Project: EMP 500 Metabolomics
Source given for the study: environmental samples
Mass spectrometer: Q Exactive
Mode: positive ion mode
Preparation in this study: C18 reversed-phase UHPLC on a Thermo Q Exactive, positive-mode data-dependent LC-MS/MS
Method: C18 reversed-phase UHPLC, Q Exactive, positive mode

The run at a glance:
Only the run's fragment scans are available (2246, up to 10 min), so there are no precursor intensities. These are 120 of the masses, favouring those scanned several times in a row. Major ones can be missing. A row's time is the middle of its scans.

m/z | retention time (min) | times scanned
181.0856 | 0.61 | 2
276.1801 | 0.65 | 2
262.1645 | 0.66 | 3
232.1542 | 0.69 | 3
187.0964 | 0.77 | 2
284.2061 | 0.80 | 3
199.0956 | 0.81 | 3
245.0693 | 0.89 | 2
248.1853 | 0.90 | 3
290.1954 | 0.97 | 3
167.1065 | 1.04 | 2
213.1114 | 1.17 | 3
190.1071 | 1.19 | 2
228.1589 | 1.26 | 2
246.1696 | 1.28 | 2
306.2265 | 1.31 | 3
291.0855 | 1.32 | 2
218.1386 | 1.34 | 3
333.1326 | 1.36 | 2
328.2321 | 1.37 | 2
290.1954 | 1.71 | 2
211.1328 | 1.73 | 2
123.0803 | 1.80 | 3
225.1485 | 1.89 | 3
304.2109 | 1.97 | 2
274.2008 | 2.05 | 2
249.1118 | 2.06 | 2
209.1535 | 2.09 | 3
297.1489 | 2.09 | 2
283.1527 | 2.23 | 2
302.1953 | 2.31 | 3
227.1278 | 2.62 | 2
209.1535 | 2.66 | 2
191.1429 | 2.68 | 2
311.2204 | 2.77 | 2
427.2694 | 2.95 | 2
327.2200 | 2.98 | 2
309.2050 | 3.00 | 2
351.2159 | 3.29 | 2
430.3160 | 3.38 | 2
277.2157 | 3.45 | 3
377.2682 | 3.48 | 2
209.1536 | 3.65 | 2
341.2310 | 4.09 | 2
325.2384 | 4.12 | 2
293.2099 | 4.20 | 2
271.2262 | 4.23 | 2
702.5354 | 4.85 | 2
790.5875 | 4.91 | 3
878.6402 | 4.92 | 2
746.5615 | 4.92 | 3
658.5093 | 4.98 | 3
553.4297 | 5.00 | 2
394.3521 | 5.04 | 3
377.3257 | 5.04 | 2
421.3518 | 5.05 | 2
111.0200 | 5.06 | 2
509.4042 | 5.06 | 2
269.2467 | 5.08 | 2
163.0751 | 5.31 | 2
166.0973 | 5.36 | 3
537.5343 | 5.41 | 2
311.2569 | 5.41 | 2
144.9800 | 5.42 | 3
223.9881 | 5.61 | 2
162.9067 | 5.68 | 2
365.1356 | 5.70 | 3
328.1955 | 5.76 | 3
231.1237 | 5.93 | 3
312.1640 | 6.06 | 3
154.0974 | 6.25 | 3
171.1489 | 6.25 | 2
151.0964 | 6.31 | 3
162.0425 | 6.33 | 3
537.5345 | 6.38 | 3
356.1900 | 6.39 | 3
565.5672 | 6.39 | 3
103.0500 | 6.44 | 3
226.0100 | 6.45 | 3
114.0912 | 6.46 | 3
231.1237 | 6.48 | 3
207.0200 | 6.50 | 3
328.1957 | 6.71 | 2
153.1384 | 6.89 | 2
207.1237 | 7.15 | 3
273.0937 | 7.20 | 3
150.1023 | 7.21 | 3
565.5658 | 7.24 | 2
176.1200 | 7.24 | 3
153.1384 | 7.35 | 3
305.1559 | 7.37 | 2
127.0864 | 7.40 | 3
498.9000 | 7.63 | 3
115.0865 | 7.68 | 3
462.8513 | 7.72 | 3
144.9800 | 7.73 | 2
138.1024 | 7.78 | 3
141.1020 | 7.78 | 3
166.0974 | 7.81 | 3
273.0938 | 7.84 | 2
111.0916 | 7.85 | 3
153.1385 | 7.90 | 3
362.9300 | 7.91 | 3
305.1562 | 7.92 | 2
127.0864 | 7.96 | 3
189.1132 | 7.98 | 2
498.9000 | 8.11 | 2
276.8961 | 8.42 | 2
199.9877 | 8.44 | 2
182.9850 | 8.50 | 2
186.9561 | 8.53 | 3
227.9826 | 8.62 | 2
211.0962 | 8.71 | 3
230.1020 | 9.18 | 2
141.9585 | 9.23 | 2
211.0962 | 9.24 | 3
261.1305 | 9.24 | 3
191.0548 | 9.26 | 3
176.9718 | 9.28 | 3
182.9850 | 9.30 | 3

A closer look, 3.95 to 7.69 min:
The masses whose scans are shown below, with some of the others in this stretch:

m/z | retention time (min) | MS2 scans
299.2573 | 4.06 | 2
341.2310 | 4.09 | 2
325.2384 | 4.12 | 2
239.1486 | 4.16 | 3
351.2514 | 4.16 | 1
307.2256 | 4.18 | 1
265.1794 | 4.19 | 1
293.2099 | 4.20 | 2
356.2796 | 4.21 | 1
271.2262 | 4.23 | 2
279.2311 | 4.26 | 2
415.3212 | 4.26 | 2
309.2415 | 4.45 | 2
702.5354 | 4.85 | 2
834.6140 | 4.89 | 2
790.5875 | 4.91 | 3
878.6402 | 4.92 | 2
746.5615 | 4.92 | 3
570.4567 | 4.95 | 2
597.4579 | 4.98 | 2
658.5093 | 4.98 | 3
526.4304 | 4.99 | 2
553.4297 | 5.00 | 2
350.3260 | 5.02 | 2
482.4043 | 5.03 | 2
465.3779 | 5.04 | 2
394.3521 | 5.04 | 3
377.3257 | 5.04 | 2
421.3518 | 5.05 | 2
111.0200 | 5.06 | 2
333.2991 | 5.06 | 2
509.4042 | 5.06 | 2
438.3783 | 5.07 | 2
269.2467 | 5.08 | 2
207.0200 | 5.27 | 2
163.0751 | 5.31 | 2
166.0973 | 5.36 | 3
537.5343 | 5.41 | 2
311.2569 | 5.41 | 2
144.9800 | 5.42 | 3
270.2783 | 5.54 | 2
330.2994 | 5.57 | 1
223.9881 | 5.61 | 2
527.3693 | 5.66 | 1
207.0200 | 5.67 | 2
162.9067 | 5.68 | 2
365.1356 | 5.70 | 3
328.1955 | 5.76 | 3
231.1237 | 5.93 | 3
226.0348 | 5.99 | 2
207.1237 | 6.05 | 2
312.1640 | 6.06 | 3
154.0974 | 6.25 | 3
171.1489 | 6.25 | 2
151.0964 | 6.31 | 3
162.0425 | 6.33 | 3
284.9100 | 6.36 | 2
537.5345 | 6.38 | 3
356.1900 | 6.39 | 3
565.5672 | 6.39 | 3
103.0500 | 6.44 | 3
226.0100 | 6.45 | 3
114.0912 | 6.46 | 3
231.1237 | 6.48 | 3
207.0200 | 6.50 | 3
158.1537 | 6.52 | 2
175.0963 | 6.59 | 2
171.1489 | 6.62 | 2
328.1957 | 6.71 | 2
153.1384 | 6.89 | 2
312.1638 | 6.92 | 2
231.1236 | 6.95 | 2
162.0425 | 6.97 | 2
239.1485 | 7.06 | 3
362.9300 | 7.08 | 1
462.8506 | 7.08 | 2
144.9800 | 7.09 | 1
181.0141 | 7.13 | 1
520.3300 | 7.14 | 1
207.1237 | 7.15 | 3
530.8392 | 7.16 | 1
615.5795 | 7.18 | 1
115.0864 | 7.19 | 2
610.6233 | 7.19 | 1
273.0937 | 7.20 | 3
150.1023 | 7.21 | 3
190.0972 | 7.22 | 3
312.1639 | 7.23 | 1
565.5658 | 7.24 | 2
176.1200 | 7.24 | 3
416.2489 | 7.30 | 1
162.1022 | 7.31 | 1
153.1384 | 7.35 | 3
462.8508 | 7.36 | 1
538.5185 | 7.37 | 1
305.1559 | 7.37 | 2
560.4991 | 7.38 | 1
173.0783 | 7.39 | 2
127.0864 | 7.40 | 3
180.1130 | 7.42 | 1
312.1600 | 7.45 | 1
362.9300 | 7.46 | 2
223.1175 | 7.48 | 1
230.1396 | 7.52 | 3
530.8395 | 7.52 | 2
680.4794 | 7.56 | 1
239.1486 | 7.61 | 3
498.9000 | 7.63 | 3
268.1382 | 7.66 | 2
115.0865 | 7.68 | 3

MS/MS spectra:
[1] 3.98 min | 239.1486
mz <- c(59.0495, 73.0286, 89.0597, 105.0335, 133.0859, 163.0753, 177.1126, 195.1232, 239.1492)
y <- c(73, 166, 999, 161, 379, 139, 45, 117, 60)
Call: Tentatively pentaethylene glycol, OCCOCCOCCOCCOCCO (C10H22O6, [M+H]+). Confidence 0.65.
Peak assignments: 239.1492: C10H23O6+ precursor | 195.1232: C8H19O5+ (loss of C2H4O) | 177.1126: C8H17O4+ (loss of C2H6O2) | 133.0859: C6H13O3+ | 105.0335: C7H5O+ | 89.0597: C4H9O2+ | 73.0286: C3H5O2+ | 59.0495: C3H7O+
Structure candidates for C10H22O6 [M+H]+, most likely first: 0.65 pentaethylene glycol, OCCOCCOCCOCCOCCO | 0.35 other

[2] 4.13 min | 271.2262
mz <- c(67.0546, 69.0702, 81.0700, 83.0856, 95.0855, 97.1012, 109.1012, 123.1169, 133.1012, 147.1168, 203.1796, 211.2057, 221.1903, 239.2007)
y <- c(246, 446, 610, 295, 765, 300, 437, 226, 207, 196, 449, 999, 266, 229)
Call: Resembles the [M+H]+ spectrum of FA 18:2;O (m/z 297.2424); the precursor differs by -C2H2. (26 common, 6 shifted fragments) So [M+H]+ of C16H30O3. The scaffold is a hypothesis.
Peak assignments: 147.1168: C11H15+ | 133.1012: C10H13+ | 123.1169: C9H15+ | 109.1012: C8H13+ | 97.1012: C7H13+ | 95.0855: C7H11+ | 83.0856: C6H11+ | 81.0700: C6H9+ | 69.0702: C5H9+ | 67.0546: C5H7+

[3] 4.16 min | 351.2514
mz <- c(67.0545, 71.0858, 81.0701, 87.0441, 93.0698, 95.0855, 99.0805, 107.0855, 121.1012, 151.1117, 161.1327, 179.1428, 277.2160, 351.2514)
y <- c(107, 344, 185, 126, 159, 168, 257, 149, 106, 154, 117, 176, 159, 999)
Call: The ion is C21H35O4+. Confidence 1.00.
Peak assignments: 351.2514: C21H35O4+ precursor | 277.2160: C18H29O2+ (loss of C3H6O2) | 179.1428: C12H19O+ | 161.1327: C12H17+ | 151.1117: C10H15O+ | 121.1012: C9H13+ | 107.0855: C8H11+ | 99.0805: C6H11O+ | 95.0855: C7H11+ | 93.0698: C7H9+ | 87.0441: C4H7O2+ | 81.0701: C6H9+ | 71.0858: C5H11+ | 67.0545: C5H7+

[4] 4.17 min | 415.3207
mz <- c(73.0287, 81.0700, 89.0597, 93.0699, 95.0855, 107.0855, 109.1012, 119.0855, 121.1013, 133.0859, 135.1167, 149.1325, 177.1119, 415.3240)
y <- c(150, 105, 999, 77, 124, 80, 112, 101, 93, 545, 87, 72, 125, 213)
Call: The ion is C27H43O3+. Confidence 1.00. Likely class: Steroids and steroid derivatives. Possibly formed in the source.
Peak assignments: 415.3240: C27H43O3+ precursor | 149.1325: C11H17+ | 135.1167: C10H15+ | 121.1013: C9H13+ | 119.0855: C9H11+ | 109.1012: C8H13+ | 107.0855: C8H11+ | 95.0855: C7H11+ | 93.0699: C7H9+ | 81.0700: C6H9+ | 73.0287: C3H5O2+

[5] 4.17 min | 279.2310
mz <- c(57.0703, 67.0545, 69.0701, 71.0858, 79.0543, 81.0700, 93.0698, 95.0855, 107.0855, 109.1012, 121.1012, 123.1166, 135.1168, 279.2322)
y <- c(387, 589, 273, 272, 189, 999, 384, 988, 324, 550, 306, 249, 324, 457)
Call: The ion is C18H31O2+. Confidence 1.00. Likely class: Fatty Acyls.
Peak assignments: 279.2322: C18H31O2+ precursor | 135.1168: C10H15+ | 123.1166: C9H15+ | 121.1012: C9H13+ | 109.1012: C8H13+ | 107.0855: C8H11+ | 95.0855: C7H11+ | 93.0698: C7H9+ | 81.0700: C6H9+ | 79.0543: C6H7+ | 71.0858: C5H11+ | 69.0701: C5H9+ | 67.0545: C5H7+ | 57.0703: C4H9+

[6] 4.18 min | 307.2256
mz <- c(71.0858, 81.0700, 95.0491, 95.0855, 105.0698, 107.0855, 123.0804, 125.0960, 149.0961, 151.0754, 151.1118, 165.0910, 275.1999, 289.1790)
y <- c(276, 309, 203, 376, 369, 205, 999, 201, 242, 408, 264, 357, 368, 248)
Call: The ion is C19H31O3+. Confidence 1.00.
Peak assignments: 275.1999: C18H27O2+ (loss of CH4O) | 165.0910: C10H13O2+ | 151.1118: C10H15O+ | 151.0754: C9H11O2+ | 149.0961: C10H13O+ | 125.0960: C8H13O+ | 123.0804: C8H11O+ | 107.0855: C8H11+ | 105.0698: C8H9+ | 95.0855: C7H11+ | 95.0491: C6H7O+ | 81.0700: C6H9+ | 71.0858: C5H11+

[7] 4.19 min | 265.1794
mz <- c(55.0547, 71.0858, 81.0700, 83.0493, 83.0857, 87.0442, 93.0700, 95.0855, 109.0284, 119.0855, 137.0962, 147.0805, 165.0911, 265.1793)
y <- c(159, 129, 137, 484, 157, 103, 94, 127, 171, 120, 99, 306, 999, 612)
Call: The ion is C16H25O3+. Confidence 0.99.
Peak assignments: 265.1793: C16H25O3+ precursor | 165.0911: C10H13O2+ | 147.0805: C10H11O+ | 137.0962: C9H13O+ | 119.0855: C9H11+ | 109.0284: C6H5O2+ | 95.0855: C7H11+ | 93.0700: C7H9+ | 87.0442: C4H7O2+ | 83.0857: C6H11+ | 83.0493: C5H7O+ | 81.0700: C6H9+ | 71.0858: C5H11+ | 55.0547: C4H7+

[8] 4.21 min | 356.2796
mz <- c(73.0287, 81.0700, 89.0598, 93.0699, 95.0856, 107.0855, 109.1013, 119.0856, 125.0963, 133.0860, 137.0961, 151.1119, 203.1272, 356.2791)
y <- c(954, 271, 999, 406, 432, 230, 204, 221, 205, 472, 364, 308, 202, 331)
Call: Ion C20H38NO4+, likely [M+NH4]+ of C20H34O4; structure open. Confidence 0.98.
Peak assignments: 356.2791: C20H38NO4+ precursor | 203.1272: C10H19O4+ | 151.1119: C10H15O+ | 137.0961: C9H13O+ | 125.0963: C8H13O+ | 119.0856: C9H11+ | 109.1013: C8H13+ | 107.0855: C8H11+ | 95.0856: C7H11+ | 93.0699: C7H9+ | 81.0700: C6H9+ | 73.0287: C3H5O2+

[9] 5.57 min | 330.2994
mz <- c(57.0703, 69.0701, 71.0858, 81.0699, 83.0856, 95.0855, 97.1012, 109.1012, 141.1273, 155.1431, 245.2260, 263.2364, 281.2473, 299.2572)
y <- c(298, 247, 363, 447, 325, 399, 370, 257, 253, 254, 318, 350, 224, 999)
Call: Ion C19H40NO3+, likely [M+NH4]+ of C19H36O3; structure open. Confidence 0.88.
Peak assignments: 299.2572: C18H35O3+ (loss of CH5N) | 281.2473: C18H33O2+ | 263.2364: C18H31O+ | 245.2260: C18H29+ | 155.1431: C10H19O+ | 141.1273: C9H17O+ | 109.1012: C8H13+ | 97.1012: C7H13+ | 95.0855: C7H11+ | 83.0856: C6H11+ | 81.0699: C6H9+ | 71.0858: C5H11+ | 69.0701: C5H9+ | 57.0703: C4H9+

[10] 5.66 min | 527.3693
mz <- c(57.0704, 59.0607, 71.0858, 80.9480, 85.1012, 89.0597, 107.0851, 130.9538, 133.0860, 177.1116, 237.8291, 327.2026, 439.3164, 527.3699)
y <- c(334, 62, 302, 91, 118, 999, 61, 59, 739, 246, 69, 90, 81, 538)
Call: Tentative composition C31H52NaO5+. This ion alone may not settle the call. Confidence 0.76.
Peak assignments: 527.3699: C31H52NaO5+ precursor | 439.3164: C27H44NaO3+ (loss of C4H8O2) | 107.0851: C8H11+ | 85.1012: C6H13+ | 71.0858: C5H11+ | 57.0704: C4H9+

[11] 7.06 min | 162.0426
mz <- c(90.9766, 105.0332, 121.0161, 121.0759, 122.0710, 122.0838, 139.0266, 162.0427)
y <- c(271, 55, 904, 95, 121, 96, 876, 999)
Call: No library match. No formula scored well.

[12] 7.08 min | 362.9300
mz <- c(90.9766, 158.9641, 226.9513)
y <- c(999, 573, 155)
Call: Likely salt cluster ion. Confidence 0.97.

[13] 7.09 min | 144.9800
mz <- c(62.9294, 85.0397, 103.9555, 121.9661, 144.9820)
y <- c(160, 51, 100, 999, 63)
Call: Likely inorganic or metal-containing ion. This scan alone may not settle the call. Confidence 0.71.

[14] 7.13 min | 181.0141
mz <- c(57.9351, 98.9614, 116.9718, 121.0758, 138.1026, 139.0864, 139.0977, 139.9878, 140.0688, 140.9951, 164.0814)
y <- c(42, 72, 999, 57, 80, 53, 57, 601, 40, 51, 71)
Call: Likely inorganic or metal-containing ion. Confidence 0.80.

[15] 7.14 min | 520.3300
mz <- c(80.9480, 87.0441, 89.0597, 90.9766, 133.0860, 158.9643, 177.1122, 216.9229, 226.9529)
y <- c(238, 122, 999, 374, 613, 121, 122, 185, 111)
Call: [M+NH4]+ of C22H46O12; probably undecaethylene glycol, OCCOCCOCCOCCOCCOCCOCCOCCOCCOCCOCCO or a near isomer. Confidence 0.87. Likely class: Organooxygen compounds.
Peak assignments: 177.1122: C8H17O4+ | 133.0860: C6H13O3+ | 89.0597: C4H9O2+ | 87.0441: C4H7O2+
Structure candidates for C22H46O12 [M+NH4]+, most likely first: 0.46 undecaethylene glycol, OCCOCCOCCOCCOCCOCCOCCOCCOCCOCCOCCO | 0.54 other

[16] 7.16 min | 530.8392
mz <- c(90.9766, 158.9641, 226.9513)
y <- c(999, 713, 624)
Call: Likely salt cluster ion: C5H9O12Cl2Na7K+. Confidence 0.85.

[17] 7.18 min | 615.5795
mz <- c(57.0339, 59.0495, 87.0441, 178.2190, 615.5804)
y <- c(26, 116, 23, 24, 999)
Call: Likely inorganic or metal-containing ion. This scan alone may not settle the call. Confidence 0.78.

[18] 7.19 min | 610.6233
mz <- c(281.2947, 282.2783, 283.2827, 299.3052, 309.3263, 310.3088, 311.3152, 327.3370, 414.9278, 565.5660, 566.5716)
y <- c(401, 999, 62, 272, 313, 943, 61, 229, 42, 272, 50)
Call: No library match. Formula candidates: C38H80N3O2+, score 0.73. If right, neutral C38H79N3O2, [M+H]+. Assuming C38H80N3O2+: fragments: 565.5660 C36H73N2O2+, 327.3370 C20H43N2O+, 310.3088 C20H40NO+, 309.3263 C20H41N2+, 299.3052 C18H39N2O+, 282.2783 C18H36NO+, 281.2947 C18H37N2+. Losses from the precursor: C2H7N to 565.5660.

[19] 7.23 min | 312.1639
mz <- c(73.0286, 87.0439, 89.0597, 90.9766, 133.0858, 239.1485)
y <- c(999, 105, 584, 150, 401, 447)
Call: Ion C12H26NO8+, likely [M+NH4]+ of C12H22O8; structure open. Confidence 0.75. Likely class: Carboxylic acids and derivatives.
Peak assignments: 239.1485: C10H23O6+ (loss of C2H3NO2) | 133.0858: C6H13O3+ | 89.0597: C4H9O2+ | 87.0439: C4H7O2+ | 73.0286: C3H5O2+
Structure candidates for C12H22O8 [M+NH4]+, most likely first: 0.18 O=COCCOCCOCCOCCOCCOC=O (in silico) | 0.82 other

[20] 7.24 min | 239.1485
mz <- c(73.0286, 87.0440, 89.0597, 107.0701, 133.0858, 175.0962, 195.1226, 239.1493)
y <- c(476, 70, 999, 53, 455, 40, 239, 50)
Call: [M+H]+ of C10H22O6, probably pentaethylene glycol, OCCOCCOCCOCCOCCO. Confidence 0.88. Likely class: Organooxygen compounds.
Peak assignments: 239.1493: C10H23O6+ precursor | 195.1226: C8H19O5+ (loss of C2H4O) | 175.0962: C8H15O4+ | 133.0858: C6H13O3+ (*CCOCCOCCO) | 107.0701: C4H11O3+ (*OCCOCCO) | 89.0597: C4H9O2+ (*CCOCCO) | 87.0440: C4H7O2+ | 73.0286: C3H5O2+
Structure candidates for C10H22O6 [M+H]+, most likely first: 0.88 pentaethylene glycol, OCCOCCOCCOCCOCCO | 0.12 other

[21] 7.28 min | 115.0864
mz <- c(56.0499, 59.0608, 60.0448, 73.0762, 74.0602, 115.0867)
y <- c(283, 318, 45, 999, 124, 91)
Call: Ion C5H11N2O+, likely [M+H]+ of C5H10N2O; structure open. Confidence 0.90.
Peak assignments: 115.0867: C5H11N2O+ precursor | 74.0602: C3H8NO+ (loss of C2H3N) | 73.0762: C3H9N2+ (loss of C2H2O) | 60.0448: C2H6NO+ (loss of C3H5N) | 59.0608: C2H7N2+ (loss of C3H4O) | 56.0499: C3H6N+ (loss of C2H5NO)
Structure candidates for C5H10N2O [M+H]+, most likely first: 0.10 N-(1-aminopropylidene)acetamide, CCC(N)=NC(C)=O | 0.05 N-ethanimidoyl-N-methylacetamide, CC(=N)N(C)C(C)=O | 0.85 other

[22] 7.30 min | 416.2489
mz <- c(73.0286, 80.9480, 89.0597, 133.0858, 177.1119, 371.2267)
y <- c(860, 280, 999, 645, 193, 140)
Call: Ion C17H38NO10+, likely [M+NH4]+ of C17H34O10; structure open. Confidence 0.89. Likely class: Carboxylic acids and derivatives.
Peak assignments: 371.2267: C16H35O9+ (loss of CH3NO) | 177.1119: C8H17O4+ | 133.0858: C6H13O3+ | 89.0597: C4H9O2+ | 73.0286: C3H5O2+
Structure candidates for C17H34O10 [M+NH4]+, most likely first: 0.21 O=COCCOCCOCCOCCOCCOCCOCCOCCO (in silico) | 0.79 other

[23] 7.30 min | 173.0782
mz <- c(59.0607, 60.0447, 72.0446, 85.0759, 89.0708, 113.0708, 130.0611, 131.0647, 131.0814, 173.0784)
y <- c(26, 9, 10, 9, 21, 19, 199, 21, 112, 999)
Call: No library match. No formula scored well. Fragments with one fitting formula: 131.0814 C5H11N2O2+, 113.0708 C5H9N2O+.

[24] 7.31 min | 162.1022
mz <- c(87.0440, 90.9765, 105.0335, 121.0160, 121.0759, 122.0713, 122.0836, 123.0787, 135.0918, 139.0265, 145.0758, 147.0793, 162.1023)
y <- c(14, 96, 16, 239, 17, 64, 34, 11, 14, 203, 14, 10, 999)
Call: Tentative composition C9H12N3+. The call may need more than this one scan.

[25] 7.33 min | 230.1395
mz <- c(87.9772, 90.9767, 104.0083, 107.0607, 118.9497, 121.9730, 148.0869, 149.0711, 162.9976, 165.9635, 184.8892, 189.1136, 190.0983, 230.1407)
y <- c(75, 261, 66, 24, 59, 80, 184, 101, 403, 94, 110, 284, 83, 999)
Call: Tentative composition C12H16N5+. This scan alone may not settle the call.

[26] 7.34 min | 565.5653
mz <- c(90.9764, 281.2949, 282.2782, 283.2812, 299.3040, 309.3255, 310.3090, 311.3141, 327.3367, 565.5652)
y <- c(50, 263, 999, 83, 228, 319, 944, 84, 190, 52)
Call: [M+H]+ of C36H72N2O2; probably N-[2-(hexadecanoylamino)ethyl]octadecanamide, CCCCCCCCCCCCCCCCCC(=O)NCCNC(=O)CCCCCCCCCCCCCCC or a near isomer. Confidence 0.73.
Peak assignments: 565.5652: C36H73N2O2+ precursor | 327.3367: C20H43N2O+ | 310.3090: C20H40NO+ | 309.3255: C20H41N2+ | 299.3040: C18H39N2O+ | 282.2782: C18H36NO+ | 281.2949: C18H37N2+

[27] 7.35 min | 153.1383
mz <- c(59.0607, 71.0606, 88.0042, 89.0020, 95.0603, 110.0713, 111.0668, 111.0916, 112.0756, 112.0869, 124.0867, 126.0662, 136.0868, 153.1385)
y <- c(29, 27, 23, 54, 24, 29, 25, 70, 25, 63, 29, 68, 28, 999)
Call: Tentative composition C9H17N2+.

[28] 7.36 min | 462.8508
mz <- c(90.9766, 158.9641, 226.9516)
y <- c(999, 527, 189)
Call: Likely salt cluster ion: C4H8O10Cl2Na6K+. Confidence 0.87.

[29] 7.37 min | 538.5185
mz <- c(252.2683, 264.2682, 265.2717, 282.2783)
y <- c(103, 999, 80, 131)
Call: ceramide; Cer 18:1;O2/16:0; C34H67NO3; [M+H]+.
Peak assignments: 282.2783: C18H36NO+ | 264.2682: C18H34N+ | 252.2683: C17H34N+

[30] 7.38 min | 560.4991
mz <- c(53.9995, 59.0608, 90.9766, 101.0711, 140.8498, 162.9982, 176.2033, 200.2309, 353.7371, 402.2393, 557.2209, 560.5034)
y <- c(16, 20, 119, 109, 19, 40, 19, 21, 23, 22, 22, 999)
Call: Appears at about the same time as scan 29, and the two masses fit one molecule, C34H67NO3, as [M+H]+ there and [M+Na]+ here. That would make the ion C34H67NNaO3+.

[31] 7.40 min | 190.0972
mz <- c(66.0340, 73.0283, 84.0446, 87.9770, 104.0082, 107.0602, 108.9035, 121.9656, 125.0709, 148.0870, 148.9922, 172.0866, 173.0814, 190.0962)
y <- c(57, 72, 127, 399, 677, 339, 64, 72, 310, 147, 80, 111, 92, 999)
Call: Tentative composition C10H12N3O+.

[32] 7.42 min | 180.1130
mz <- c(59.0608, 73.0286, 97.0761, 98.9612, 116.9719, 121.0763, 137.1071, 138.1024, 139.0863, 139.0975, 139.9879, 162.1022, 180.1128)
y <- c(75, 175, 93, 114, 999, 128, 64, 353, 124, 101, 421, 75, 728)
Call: Ion C9H14N3O+, likely [M+H]+ of C9H13N3O; structure open.

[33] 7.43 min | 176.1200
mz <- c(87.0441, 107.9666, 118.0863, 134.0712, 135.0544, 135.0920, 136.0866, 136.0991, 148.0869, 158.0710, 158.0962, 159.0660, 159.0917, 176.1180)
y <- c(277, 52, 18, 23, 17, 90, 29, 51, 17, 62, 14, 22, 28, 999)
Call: Tentative composition C10H14N3+.

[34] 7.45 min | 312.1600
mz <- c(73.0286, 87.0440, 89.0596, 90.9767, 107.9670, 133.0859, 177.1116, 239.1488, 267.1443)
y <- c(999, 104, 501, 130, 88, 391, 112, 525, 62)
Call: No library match. No formula scored well. Fragments with one fitting formula: 89.0596 C4H9O2+, 87.0440 C4H7O2+, 73.0286 C3H5O2+. Often a marker: 89.0596 (polyethylene glycol unit); isomers are possible.

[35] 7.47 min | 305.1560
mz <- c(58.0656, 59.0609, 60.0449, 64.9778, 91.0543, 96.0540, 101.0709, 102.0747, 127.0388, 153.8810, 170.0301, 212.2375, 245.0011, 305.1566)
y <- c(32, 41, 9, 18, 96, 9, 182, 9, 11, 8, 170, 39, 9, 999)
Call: Tentative composition C12H26NaO7+. This ion alone may not settle the call.

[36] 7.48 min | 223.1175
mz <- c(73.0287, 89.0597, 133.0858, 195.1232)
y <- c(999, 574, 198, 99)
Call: Tentatively 2-[2-[2-(2-hydroxyethoxy)ethoxy]ethoxy]ethyl formate, O=COCCOCCOCCOCCO (C9H18O6, [M+H]+). Confidence 0.54. Likely class: Carboxylic acids and derivatives.
Peak assignments: 195.1232: C8H19O5+ (loss of CO) | 133.0858: C6H13O3+ (loss of C3H6O3) | 89.0597: C4H9O2+ | 73.0287: C3H5O2+
Structure candidates for C9H18O6 [M+H]+, most likely first: 0.54 2-[2-[2-(2-hydroxyethoxy)ethoxy]ethoxy]ethyl formate, O=COCCOCCOCCOCCO | 0.46 other

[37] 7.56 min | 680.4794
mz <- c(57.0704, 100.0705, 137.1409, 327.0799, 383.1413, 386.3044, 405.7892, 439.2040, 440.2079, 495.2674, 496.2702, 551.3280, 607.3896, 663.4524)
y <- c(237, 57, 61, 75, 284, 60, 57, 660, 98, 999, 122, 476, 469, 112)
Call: [M+NH4]+ of C42H63O4P, probably Tris(2,4-di-tert-butylphenyl)phosphate, CC(C)(C)c1ccc(OP(=O)(Oc2ccc(C(C)(C)C)cc2C(C)(C)C)Oc2ccc(C(C)(C)C)cc2C(C)(C)C)c(C(C)(C)C)c1. Confidence 0.84. Likely class: Organic phosphoric acids and derivatives.
Peak assignments: 663.4524: C42H64O4P+ (loss of NH3) | 607.3896: C38H56O4P+ (loss of C4H11N) | 551.3280: C34H48O4P+ | 495.2674: C30H40O4P+ | 439.2040: C26H32O4P+ | 383.1413: C22H24O4P+ | 57.0704: C4H9+ (*C(C)(C)C)
Structure candidates for C42H63O4P [M+NH4]+, most likely first: 0.84 Tris(2,4-di-tert-butylphenyl)phosphate, CC(C)(C)c1ccc(OP(=O)(Oc2ccc(C(C)(C)C)cc2C(C)(C)C)Oc2ccc(C(C)(C)C)cc2C(C)(C)C)c(C(C)(C)C)c1 | 0.16 other

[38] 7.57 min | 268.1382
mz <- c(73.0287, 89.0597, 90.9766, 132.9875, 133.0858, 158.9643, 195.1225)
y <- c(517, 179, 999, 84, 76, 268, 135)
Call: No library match. No formula scored well. Fragments with one fitting formula: 89.0597 C4H9O2+, 73.0287 C3H5O2+. Often a marker: 89.0597 (polyethylene glycol unit); isomers are possible.

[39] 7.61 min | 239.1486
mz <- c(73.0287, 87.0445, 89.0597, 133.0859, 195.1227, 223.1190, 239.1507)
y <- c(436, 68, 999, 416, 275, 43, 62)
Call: [M+H]+ of C10H22O6, probably pentaethylene glycol, OCCOCCOCCOCCOCCO. Confidence 0.88. Likely class: Organooxygen compounds.
Peak assignments: 239.1507: C10H23O6+ precursor | 223.1190: C9H19O6+ (loss of CH4) | 195.1227: C8H19O5+ (loss of C2H4O) | 133.0859: C6H13O3+ (*CCOCCOCCO) | 89.0597: C4H9O2+ (*CCOCCO) | 87.0445: C4H7O2+ | 73.0287: C3H5O2+
Structure candidates for C10H22O6 [M+H]+, most likely first: 0.88 pentaethylene glycol, OCCOCCOCCOCCOCCO | 0.12 other

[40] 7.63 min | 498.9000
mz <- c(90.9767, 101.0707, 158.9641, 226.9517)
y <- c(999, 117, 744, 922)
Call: Likely salt cluster ion. Confidence 0.96.

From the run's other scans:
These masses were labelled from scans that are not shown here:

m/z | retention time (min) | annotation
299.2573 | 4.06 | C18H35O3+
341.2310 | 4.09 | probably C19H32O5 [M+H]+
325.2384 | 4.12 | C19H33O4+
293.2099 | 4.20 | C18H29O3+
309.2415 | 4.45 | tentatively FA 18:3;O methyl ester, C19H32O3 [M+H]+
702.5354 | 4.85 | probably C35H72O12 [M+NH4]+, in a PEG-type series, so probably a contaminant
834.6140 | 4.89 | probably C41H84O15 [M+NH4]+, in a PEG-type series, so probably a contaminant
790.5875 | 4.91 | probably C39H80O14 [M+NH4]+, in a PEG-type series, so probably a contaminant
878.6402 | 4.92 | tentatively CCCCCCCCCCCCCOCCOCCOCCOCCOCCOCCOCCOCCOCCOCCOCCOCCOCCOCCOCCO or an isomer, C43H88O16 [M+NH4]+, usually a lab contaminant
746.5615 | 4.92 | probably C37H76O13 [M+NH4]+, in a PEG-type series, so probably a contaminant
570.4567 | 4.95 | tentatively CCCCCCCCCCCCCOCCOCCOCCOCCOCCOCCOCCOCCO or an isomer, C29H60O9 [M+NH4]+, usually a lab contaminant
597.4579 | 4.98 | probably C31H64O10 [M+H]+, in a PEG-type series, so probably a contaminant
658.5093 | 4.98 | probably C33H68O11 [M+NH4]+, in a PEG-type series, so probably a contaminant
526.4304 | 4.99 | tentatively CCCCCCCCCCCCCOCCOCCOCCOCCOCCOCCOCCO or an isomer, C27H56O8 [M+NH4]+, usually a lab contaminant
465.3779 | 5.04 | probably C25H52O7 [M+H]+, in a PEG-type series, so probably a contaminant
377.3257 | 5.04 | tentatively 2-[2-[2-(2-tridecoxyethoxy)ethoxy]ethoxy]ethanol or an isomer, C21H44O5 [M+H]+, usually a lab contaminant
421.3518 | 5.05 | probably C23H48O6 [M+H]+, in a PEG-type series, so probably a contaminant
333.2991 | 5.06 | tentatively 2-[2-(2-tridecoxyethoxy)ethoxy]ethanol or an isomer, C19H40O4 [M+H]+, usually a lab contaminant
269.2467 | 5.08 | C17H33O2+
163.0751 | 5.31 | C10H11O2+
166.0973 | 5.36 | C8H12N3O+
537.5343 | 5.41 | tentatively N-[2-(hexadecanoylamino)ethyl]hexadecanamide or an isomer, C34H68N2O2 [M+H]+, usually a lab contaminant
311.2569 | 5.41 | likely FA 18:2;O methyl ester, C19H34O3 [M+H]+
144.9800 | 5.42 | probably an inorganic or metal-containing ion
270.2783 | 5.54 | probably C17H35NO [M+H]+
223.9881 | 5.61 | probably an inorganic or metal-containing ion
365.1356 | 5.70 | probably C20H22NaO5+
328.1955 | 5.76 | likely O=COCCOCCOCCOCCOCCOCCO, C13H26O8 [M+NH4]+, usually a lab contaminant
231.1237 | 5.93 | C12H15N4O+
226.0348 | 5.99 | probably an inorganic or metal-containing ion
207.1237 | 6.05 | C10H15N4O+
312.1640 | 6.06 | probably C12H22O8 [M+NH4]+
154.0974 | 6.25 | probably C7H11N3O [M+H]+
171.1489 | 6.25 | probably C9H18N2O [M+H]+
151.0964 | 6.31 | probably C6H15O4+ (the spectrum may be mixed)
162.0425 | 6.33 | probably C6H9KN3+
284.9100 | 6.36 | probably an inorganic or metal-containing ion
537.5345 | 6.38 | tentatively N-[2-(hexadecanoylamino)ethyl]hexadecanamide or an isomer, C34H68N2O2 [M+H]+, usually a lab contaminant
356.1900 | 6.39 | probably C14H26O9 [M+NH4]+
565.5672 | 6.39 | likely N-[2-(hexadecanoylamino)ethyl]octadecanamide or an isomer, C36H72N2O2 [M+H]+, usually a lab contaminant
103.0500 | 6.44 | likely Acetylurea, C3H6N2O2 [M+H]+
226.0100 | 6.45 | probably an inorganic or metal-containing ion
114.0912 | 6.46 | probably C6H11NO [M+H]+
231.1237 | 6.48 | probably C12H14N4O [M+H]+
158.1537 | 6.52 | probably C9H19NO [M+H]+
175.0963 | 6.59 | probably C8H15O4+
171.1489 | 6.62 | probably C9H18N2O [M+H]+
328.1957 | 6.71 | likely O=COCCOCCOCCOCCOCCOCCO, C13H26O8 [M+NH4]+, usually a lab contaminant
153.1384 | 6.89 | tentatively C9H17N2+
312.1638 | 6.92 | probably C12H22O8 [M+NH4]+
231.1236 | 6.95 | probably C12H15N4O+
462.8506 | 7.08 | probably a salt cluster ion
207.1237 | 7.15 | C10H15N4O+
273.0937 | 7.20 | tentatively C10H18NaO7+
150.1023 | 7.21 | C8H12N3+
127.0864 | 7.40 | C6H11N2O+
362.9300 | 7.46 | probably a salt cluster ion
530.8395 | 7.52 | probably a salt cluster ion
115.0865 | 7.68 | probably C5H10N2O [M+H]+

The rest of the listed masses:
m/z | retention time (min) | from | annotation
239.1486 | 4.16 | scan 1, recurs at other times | tentatively pentaethylene glycol, C10H22O6 [M+H]+, usually a lab contaminant (perhaps background, or a peak's tail)
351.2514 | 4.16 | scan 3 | C21H35O4+
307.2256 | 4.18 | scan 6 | C19H31O3+
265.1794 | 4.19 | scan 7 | C16H25O3+
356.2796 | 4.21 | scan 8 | probably C20H34O4 [M+NH4]+
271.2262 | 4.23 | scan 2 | probably C16H30O3 [M+H]+
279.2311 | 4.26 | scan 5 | C18H31O2+
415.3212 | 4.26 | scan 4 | C27H43O3+
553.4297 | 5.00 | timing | probably [M+H]+ of the molecule that gives 570.4567 (tentatively CCCCCCCCCCCCCOCCOCCOCCOCCOCCOCCOCCOCCO or an isomer), usually a lab contaminant
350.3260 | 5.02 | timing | probably [M+NH4]+ of the molecule that gives 333.2991 (tentatively 2-[2-(2-tridecoxyethoxy)ethoxy]ethanol or an isomer), usually a lab contaminant
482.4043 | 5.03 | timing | probably [M+NH4]+ of the molecule that gives 465.3779 (C25H52O7), in a PEG-type series, so probably a contaminant
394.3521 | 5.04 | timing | probably [M+NH4]+ of the molecule that gives 377.3257 (C21H44O5), usually a lab contaminant
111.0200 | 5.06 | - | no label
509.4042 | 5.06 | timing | probably [M+H]+ of the molecule that gives 526.4304 (tentatively CCCCCCCCCCCCCOCCOCCOCCOCCOCCOCCOCCO or an isomer), usually a lab contaminant
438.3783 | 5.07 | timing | probably [M+NH4]+ of the molecule that gives 421.3518 (C23H48O6), in a PEG-type series, so probably a contaminant
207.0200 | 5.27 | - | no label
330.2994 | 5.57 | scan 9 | probably C19H36O3 [M+NH4]+
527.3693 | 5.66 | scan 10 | tentatively C31H52NaO5+
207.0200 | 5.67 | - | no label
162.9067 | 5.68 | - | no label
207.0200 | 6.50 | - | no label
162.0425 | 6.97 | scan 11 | no label
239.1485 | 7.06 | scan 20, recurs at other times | likely pentaethylene glycol, C10H22O6 [M+H]+, usually a lab contaminant (perhaps background, or a peak's tail)
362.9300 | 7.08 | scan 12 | probably a salt cluster ion
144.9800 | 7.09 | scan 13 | probably an inorganic or metal-containing ion
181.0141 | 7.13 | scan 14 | probably an inorganic or metal-containing ion
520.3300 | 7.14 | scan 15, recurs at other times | likely undecaethylene glycol or an isomer, C22H46O12 [M+NH4]+, usually a lab contaminant (perhaps background, or a peak's tail)
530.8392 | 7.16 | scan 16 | probably a salt cluster ion
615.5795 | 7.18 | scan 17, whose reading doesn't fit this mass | no label
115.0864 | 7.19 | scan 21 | probably C5H10N2O [M+H]+
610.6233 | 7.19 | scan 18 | no label
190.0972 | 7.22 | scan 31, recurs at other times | tentatively C10H12N3O+ (perhaps background, or a peak's tail)
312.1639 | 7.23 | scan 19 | probably C12H22O8 [M+NH4]+
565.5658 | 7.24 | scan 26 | likely N-[2-(hexadecanoylamino)ethyl]octadecanamide or an isomer, C36H72N2O2 [M+H]+, usually a lab contaminant
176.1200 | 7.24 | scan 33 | tentatively C10H14N3+
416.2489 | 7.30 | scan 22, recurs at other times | probably C17H34O10 [M+NH4]+ (perhaps background, or a peak's tail)
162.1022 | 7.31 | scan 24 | tentatively C9H12N3+
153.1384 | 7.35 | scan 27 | tentatively C9H17N2+
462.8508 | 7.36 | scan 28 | probably a salt cluster ion
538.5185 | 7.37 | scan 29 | Cer 18:1;O2/16:0, C34H67NO3 [M+H]+
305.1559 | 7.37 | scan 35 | tentatively C12H26NaO7+
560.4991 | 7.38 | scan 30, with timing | probably [M+Na]+ of the molecule that gives 538.5185 (Cer 18:1;O2/16:0)
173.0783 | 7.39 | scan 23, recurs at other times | no label (perhaps background, or a peak's tail)
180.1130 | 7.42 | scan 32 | probably C9H13N3O [M+H]+
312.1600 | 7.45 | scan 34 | no label
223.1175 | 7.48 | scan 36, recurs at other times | tentatively 2-[2-[2-(2-hydroxyethoxy)ethoxy]ethoxy]ethyl formate, C9H18O6 [M+H]+, usually a lab contaminant (perhaps background, or a peak's tail)
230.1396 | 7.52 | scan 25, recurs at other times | tentatively C12H16N5+ (perhaps background, or a peak's tail)
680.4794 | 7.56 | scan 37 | likely Tris(2,4-di-tert-butylphenyl)phosphate, C42H63O4P [M+NH4]+, usually a lab contaminant
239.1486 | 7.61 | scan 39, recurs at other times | likely pentaethylene glycol, C10H22O6 [M+H]+, usually a lab contaminant (perhaps background, or a peak's tail)
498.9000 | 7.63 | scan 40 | probably a salt cluster ion
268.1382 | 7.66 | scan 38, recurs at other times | no label (perhaps background, or a peak's tail)

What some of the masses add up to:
- At 4.95 min, 2 masses probably come from one molecule, tentatively CCCCCCCCCCCCCOCCOCCOCCOCCOCCOCCOCCOCCO or an isomer (C29H60O9), usually a lab contaminant: 570.4567 [M+NH4]+ and 553.4297 [M+H]+.
- At 4.99 min, 2 masses probably come from one molecule, tentatively CCCCCCCCCCCCCOCCOCCOCCOCCOCCOCCOCCO or an isomer (C27H56O8), usually a lab contaminant: 526.4304 [M+NH4]+ and 509.4042 [M+H]+.
- At 5.04 min, 2 masses probably come from one molecule, C25H52O7, in a PEG-type series, so probably a contaminant: 465.3779 [M+H]+ and 482.4043 [M+NH4]+.
- At 5.04 min, 2 masses probably come from one molecule, tentatively 2-[2-[2-(2-tridecoxyethoxy)ethoxy]ethoxy]ethanol or an isomer (C21H44O5), usually a lab contaminant: 377.3257 [M+H]+ and 394.3521 [M+NH4]+.
- At 5.05 min, 2 masses probably come from one molecule, C23H48O6, in a PEG-type series, so probably a contaminant: 421.3518 [M+H]+ and 438.3783 [M+NH4]+.
- At 5.06 min, 2 masses probably come from one molecule, tentatively 2-[2-(2-tridecoxyethoxy)ethoxy]ethanol or an isomer (C19H40O4), usually a lab contaminant: 333.2991 [M+H]+ and 350.3260 [M+NH4]+.
- At 7.37 min, 2 masses probably come from one molecule, Cer 18:1;O2/16:0 (C34H67NO3): 538.5185 [M+H]+ and 560.4991 [M+Na]+.